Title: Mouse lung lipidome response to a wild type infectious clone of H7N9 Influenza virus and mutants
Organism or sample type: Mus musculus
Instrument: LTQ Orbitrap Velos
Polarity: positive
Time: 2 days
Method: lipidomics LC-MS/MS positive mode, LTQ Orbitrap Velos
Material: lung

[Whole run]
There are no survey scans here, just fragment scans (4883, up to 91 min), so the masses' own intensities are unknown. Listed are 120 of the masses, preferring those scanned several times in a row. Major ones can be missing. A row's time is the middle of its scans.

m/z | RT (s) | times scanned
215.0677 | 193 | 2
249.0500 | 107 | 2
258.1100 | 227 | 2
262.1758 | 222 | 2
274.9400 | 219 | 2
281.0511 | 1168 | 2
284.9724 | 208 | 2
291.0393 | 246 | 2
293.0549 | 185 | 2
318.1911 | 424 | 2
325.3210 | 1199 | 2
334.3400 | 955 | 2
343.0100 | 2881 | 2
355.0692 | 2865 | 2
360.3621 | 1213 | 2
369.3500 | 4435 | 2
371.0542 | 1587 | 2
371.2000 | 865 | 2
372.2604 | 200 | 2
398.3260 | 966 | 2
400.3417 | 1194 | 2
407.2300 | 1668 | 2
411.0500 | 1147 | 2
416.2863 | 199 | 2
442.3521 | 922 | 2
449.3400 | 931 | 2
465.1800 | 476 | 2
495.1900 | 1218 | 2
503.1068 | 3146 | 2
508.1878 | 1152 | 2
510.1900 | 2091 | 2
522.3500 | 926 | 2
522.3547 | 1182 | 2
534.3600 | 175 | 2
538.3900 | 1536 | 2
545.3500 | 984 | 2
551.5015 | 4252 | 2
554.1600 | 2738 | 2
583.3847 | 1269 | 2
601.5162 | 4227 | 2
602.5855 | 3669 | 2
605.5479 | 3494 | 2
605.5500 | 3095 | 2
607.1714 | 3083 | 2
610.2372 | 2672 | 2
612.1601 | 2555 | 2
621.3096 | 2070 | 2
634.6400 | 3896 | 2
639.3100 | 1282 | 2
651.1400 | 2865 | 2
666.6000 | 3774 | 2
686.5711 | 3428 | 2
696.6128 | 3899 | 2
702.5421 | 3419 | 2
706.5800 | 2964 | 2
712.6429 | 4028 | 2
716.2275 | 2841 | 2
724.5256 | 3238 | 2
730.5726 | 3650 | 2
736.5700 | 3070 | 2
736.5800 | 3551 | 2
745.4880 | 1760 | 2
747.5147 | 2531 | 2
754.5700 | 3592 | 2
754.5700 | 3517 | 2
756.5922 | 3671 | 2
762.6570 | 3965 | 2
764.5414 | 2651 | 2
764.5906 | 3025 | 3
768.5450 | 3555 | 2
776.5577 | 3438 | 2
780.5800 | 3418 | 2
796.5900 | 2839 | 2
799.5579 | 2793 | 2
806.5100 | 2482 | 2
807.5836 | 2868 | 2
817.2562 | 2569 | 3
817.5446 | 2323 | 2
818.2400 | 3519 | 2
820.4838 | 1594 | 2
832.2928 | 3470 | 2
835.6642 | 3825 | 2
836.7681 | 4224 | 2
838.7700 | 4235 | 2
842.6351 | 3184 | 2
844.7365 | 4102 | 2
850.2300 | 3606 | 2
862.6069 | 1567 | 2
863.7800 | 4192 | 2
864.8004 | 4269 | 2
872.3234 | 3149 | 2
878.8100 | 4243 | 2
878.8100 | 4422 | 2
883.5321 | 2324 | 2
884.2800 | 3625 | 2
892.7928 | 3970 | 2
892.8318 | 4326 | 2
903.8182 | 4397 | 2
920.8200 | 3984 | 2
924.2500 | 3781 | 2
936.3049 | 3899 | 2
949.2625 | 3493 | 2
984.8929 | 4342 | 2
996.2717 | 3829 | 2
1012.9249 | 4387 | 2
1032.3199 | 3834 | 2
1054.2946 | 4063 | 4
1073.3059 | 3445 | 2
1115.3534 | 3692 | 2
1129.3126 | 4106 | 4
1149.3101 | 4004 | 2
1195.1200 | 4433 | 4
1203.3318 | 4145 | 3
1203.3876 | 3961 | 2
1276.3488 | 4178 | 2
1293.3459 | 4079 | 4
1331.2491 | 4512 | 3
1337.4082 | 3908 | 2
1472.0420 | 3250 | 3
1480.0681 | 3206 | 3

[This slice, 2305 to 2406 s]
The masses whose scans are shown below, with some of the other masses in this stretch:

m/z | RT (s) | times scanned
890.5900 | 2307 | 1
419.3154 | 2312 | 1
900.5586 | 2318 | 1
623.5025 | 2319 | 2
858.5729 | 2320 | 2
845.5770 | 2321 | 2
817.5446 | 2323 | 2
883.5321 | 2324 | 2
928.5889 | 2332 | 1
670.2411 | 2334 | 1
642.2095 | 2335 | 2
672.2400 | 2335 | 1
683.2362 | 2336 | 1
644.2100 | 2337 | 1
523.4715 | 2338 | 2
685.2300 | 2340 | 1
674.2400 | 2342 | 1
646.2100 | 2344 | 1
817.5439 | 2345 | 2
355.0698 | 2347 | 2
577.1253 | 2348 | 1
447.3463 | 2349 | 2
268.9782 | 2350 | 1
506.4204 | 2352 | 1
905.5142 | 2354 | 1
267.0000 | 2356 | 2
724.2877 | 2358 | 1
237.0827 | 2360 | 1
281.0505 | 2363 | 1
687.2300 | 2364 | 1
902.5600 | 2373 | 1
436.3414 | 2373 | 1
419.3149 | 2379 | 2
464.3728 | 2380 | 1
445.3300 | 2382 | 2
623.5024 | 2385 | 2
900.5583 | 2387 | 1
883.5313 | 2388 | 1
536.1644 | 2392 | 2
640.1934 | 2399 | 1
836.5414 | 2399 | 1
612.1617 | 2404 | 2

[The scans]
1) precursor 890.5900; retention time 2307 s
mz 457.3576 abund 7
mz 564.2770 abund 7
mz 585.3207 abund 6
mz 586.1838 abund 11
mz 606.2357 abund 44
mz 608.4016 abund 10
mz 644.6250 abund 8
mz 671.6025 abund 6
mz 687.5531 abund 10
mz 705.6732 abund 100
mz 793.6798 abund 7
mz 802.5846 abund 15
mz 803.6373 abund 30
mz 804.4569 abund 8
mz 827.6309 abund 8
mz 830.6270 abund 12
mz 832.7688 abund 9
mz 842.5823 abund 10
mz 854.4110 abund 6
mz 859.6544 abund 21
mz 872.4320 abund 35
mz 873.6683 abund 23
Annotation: Best ion formula, uncertain: C50H85NO10P+. A better scan would help confirm this. Some main peaks are unassigned, so the spectrum may be mixed.

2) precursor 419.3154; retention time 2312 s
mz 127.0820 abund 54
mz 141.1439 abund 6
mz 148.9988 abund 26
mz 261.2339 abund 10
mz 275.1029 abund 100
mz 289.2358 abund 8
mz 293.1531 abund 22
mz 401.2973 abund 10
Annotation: Best ion formula, uncertain: C26H43O4+. A better scan would help confirm this. Some main peaks are unassigned, so the spectrum may be mixed.

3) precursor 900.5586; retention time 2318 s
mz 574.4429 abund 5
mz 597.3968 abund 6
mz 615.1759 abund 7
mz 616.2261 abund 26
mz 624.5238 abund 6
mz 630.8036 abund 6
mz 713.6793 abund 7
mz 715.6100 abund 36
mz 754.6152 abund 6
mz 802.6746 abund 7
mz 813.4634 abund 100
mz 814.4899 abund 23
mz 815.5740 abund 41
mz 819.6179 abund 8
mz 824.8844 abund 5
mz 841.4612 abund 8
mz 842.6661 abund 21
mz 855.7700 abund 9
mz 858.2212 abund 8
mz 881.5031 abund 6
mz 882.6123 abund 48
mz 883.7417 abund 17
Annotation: Best ion formula, uncertain: C47H83NO13P+. This ion alone may not settle the call. Some main peaks are unassigned, so the spectrum may be mixed.

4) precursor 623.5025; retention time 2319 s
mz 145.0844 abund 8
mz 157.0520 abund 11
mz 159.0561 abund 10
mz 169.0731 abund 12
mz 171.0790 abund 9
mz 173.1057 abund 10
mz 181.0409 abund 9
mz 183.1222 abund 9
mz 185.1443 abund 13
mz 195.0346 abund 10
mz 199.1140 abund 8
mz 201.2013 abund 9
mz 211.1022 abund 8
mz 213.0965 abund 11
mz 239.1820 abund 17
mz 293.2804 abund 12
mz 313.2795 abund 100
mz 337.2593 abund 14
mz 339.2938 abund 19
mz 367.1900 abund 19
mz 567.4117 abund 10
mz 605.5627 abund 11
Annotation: The ion is C41H67O4+. A better scan would help confirm this. Some main peaks are unassigned, so the spectrum may be mixed.

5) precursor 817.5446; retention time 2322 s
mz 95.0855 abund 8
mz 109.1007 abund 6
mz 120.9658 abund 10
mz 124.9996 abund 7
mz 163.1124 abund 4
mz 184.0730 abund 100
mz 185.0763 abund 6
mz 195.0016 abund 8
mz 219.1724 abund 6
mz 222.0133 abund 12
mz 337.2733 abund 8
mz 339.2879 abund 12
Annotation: Small ions: 109.1007 C8H13+, 95.0855 C7H11+. No formula scored well. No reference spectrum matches.

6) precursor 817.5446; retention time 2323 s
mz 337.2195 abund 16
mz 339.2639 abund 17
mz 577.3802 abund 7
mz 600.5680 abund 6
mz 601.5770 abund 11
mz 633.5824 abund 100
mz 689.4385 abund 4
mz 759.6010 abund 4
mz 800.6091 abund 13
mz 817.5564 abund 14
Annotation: Best ion formula, uncertain: C48H73N4O7+. This ion alone may not settle the call.

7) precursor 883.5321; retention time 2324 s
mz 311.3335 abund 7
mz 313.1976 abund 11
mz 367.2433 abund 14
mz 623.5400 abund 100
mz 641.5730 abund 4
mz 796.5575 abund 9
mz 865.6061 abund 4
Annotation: Probably PI 38:6, C47H79O13P, as [M+H]+. A better scan would help confirm this. (p = 0.90).
Annotated peaks: m/z 367.2433 C28H31+

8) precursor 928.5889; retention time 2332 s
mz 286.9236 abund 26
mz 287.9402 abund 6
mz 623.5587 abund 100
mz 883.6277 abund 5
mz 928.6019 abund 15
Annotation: Best ion formula, uncertain: C49H87NO13P+. (p = 0.59).
Annotated peaks: m/z 928.6019 precursor; m/z 623.5587 C39H75O5+

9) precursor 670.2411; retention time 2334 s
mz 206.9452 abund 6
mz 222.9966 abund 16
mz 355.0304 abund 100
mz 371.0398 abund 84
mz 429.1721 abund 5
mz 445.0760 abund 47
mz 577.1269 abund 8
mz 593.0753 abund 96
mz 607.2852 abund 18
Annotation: Likely siloxane background ion. A better scan would help confirm this. (p = 0.93)

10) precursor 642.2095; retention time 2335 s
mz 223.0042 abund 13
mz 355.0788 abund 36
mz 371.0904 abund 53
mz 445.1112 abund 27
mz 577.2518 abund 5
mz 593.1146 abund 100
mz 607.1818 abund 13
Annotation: Likely siloxane background ion. A better scan would help confirm this. (p = 0.93)

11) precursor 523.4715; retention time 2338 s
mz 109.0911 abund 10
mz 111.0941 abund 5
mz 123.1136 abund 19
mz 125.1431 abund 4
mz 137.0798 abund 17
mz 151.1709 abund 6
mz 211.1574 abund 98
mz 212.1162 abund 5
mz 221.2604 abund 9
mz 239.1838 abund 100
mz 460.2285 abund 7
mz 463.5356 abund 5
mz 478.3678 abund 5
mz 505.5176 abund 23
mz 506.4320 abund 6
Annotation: The ion is C33H63O4+. A better scan would help confirm this.

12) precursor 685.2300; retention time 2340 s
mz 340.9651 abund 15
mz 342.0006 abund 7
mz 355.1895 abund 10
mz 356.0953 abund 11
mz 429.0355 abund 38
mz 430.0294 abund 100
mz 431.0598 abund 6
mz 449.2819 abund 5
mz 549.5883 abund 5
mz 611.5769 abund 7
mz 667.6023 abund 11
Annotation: Likely siloxane background ion. A better scan would help confirm this. (p = 0.81)

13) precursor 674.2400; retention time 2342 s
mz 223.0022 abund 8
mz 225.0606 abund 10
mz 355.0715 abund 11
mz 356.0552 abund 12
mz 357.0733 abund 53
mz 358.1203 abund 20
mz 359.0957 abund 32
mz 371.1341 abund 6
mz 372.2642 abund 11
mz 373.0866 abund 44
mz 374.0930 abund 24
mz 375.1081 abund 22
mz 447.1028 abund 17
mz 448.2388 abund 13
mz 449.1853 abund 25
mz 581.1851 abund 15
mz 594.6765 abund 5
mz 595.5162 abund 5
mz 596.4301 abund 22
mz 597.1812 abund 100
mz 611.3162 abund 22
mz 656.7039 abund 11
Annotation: Ranked ion formulas (unconfirmed): C26H45NO17P+, score 0.10. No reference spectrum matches.

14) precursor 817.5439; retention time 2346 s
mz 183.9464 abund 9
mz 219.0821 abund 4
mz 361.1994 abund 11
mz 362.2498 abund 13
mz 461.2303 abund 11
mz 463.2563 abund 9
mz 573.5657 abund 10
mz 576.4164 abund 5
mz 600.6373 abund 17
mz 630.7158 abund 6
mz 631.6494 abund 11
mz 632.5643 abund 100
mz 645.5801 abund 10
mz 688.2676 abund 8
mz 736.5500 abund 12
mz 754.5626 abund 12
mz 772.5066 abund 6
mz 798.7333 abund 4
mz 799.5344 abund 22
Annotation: Best ion formula, uncertain: C48H73N4O7+. This ion alone may not settle the call.

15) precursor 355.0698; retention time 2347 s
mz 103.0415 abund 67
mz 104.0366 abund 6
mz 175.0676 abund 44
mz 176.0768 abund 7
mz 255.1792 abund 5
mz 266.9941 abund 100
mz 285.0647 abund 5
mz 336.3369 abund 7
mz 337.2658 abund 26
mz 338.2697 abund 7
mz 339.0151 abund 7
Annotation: Likely siloxane background ion. A better scan would help confirm this. (p = 0.93)

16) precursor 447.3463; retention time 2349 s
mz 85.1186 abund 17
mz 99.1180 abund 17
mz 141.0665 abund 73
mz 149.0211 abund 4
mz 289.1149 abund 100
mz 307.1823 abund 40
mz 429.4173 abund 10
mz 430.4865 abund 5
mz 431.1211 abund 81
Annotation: Best ion formula, uncertain: C28H47O4+. A better scan would help confirm this. Some main peaks are unassigned, so the spectrum may be mixed.

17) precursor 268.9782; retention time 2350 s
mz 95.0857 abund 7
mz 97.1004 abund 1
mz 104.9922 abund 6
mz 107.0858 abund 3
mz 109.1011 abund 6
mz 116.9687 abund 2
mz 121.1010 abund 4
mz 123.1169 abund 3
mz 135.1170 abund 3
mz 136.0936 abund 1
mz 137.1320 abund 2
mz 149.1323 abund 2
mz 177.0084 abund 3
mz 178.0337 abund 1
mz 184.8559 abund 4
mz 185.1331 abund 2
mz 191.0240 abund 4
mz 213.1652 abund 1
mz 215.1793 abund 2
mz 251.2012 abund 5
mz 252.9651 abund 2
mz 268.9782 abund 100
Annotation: No formula scored well. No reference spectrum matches.

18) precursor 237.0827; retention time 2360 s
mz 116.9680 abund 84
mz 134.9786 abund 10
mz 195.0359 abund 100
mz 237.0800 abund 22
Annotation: Likely inorganic or metal-containing ion. (p = 0.93)

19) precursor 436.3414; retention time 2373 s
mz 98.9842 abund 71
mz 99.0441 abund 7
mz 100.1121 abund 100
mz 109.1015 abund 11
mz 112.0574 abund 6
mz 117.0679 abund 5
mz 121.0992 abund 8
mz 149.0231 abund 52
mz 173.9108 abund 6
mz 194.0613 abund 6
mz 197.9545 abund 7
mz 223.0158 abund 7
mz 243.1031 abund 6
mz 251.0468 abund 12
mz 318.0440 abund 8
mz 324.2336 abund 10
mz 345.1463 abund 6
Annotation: Best ion formula, uncertain: C26H46NO4+. This ion alone may not settle the call. (p = 0.60).
Annotated peaks: m/z 149.0231 C8H5O3+; m/z 109.1015 C8H13+; m/z 99.0441 C5H7O2+

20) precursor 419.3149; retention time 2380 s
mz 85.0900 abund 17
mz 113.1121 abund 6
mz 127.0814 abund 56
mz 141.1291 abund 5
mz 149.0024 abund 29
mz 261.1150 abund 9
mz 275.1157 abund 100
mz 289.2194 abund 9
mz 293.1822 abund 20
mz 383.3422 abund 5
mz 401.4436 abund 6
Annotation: The ion is C26H43O4+. A better scan would help confirm this. Some main peaks are unassigned, so the spectrum may be mixed.

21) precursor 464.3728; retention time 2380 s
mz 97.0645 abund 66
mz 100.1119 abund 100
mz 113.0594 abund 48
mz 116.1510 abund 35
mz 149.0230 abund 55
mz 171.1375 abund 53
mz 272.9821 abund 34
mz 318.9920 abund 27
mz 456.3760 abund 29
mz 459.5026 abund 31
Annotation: The ion is C28H50NO4+. (p = 0.99).
Annotated peaks: m/z 171.1375 C10H19O2+; m/z 149.0230 C8H5O3+; m/z 113.0594 C6H9O2+; m/z 97.0645 C6H9O+

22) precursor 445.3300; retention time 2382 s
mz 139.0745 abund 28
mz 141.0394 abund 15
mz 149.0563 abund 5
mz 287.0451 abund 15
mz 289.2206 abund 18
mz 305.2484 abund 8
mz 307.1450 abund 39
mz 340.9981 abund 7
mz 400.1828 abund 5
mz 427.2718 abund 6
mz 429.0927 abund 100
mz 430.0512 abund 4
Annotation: Likely siloxane background ion. A better scan would help confirm this. (p = 0.93)

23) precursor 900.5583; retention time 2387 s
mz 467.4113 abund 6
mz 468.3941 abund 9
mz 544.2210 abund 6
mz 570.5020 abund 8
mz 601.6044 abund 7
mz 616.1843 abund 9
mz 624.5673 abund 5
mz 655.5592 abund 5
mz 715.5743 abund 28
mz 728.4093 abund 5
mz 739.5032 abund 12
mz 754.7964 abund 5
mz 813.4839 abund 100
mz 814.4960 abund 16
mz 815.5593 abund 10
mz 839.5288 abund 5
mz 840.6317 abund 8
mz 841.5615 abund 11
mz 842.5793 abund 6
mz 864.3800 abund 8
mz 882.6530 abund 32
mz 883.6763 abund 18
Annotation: Best ion formula, uncertain: C47H83NO13P+. This ion alone may not settle the call.

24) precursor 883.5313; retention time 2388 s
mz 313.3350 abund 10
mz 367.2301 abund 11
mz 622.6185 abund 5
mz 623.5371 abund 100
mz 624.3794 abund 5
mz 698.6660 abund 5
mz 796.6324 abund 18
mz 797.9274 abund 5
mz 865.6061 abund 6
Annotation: Best ion formula, uncertain: C47H80O13P+. A better scan would help confirm this.

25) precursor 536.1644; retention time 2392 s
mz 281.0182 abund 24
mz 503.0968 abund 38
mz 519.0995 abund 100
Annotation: Likely siloxane background ion. A better scan would help confirm this. (p = 0.93)

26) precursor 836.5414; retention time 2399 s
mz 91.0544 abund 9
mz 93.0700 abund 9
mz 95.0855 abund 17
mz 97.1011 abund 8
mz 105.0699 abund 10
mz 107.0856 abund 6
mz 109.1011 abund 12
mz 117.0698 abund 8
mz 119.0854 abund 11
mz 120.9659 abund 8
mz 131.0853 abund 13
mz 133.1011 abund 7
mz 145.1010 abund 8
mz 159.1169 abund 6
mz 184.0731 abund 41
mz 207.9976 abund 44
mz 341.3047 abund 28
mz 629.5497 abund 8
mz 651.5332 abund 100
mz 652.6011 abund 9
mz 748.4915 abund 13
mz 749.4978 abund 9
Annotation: A weak lead: PS 40:6, C46H78NO10P, [M+H]+. (p = 0.69).
Annotated peaks: m/z 748.4915 C42H71NO8P+ loss of C4H8O2; m/z 652.6011 C44H78NO2+ loss of C2HO8P; m/z 629.5497 C41H73O4+; m/z 341.3047 C21H41O3+; m/z 184.0731 C5H15NO4P+; m/z 159.1169 C12H15+; m/z 145.1010 C11H13+; m/z 133.1011 C10H13+; m/z 131.0853 C10H11+; m/z 119.0854 C9H11+; m/z 117.0698 C9H9+; m/z 109.1011 C8H13+; m/z 107.0856 C8H11+; m/z 105.0699 C8H9+; m/z 97.1011 C7H13+; m/z 95.0855 C7H11+; m/z 93.0700 C7H9+; m/z 91.0544 C7H7+

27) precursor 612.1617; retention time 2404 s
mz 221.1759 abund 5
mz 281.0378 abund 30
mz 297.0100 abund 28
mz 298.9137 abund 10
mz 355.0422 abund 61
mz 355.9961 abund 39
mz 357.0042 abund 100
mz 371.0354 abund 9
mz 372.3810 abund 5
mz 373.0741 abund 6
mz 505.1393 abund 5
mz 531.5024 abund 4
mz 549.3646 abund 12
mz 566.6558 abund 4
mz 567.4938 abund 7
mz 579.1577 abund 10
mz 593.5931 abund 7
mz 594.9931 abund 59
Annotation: Likely siloxane background ion. A better scan would help confirm this. (p = 0.93)

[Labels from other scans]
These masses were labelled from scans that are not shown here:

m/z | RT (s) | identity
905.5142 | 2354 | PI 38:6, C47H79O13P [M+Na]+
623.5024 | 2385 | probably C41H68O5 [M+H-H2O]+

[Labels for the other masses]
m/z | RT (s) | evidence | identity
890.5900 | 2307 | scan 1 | tentatively C50H85NO10P+ (the spectrum may be mixed)
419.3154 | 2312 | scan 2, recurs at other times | tentatively C26H43O4+ (the spectrum may be mixed) (perhaps background, or a peak's tail)
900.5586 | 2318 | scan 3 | tentatively C47H83NO13P+ (the spectrum may be mixed)
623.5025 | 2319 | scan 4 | probably C41H67O4+ (the spectrum may be mixed)
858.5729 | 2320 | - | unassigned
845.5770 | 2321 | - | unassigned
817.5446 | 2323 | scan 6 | tentatively C48H73N4O7+
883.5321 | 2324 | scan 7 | likely PI 38:6, C47H79O13P [M+H]+
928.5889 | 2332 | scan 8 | tentatively C49H87NO13P+
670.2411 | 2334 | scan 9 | probably a siloxane background ion
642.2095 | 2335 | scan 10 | probably a siloxane background ion
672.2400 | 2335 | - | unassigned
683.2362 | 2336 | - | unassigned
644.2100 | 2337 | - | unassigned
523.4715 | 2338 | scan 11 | probably C33H63O4+
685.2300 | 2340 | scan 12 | probably a siloxane background ion
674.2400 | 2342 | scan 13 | unassigned
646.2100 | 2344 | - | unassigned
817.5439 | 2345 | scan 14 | tentatively C48H73N4O7+
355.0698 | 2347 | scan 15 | probably a siloxane background ion
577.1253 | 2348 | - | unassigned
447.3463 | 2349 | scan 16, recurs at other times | tentatively C28H47O4+ (the spectrum may be mixed) (perhaps background, or a peak's tail)
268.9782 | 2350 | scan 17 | unassigned
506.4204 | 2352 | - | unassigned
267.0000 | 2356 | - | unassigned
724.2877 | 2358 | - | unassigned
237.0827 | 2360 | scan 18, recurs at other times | probably an inorganic or metal-containing ion (perhaps background, or a peak's tail)
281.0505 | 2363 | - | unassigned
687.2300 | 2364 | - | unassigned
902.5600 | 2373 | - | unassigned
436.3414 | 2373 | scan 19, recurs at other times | tentatively C26H46NO4+ (perhaps background, or a peak's tail)
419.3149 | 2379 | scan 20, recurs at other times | probably C26H43O4+ (the spectrum may be mixed) (perhaps background, or a peak's tail)
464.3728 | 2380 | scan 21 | C28H50NO4+
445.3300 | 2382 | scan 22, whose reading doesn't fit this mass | unassigned
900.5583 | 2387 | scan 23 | tentatively C47H83NO13P+
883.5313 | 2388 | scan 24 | tentatively C47H80O13P+
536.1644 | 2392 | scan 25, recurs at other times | probably a siloxane background ion (perhaps background, or a peak's tail)
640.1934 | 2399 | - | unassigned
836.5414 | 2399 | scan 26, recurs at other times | tentatively PS 40:6, C46H78NO10P [M+H]+ (perhaps background, or a peak's tail)
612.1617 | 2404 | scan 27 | probably a siloxane background ion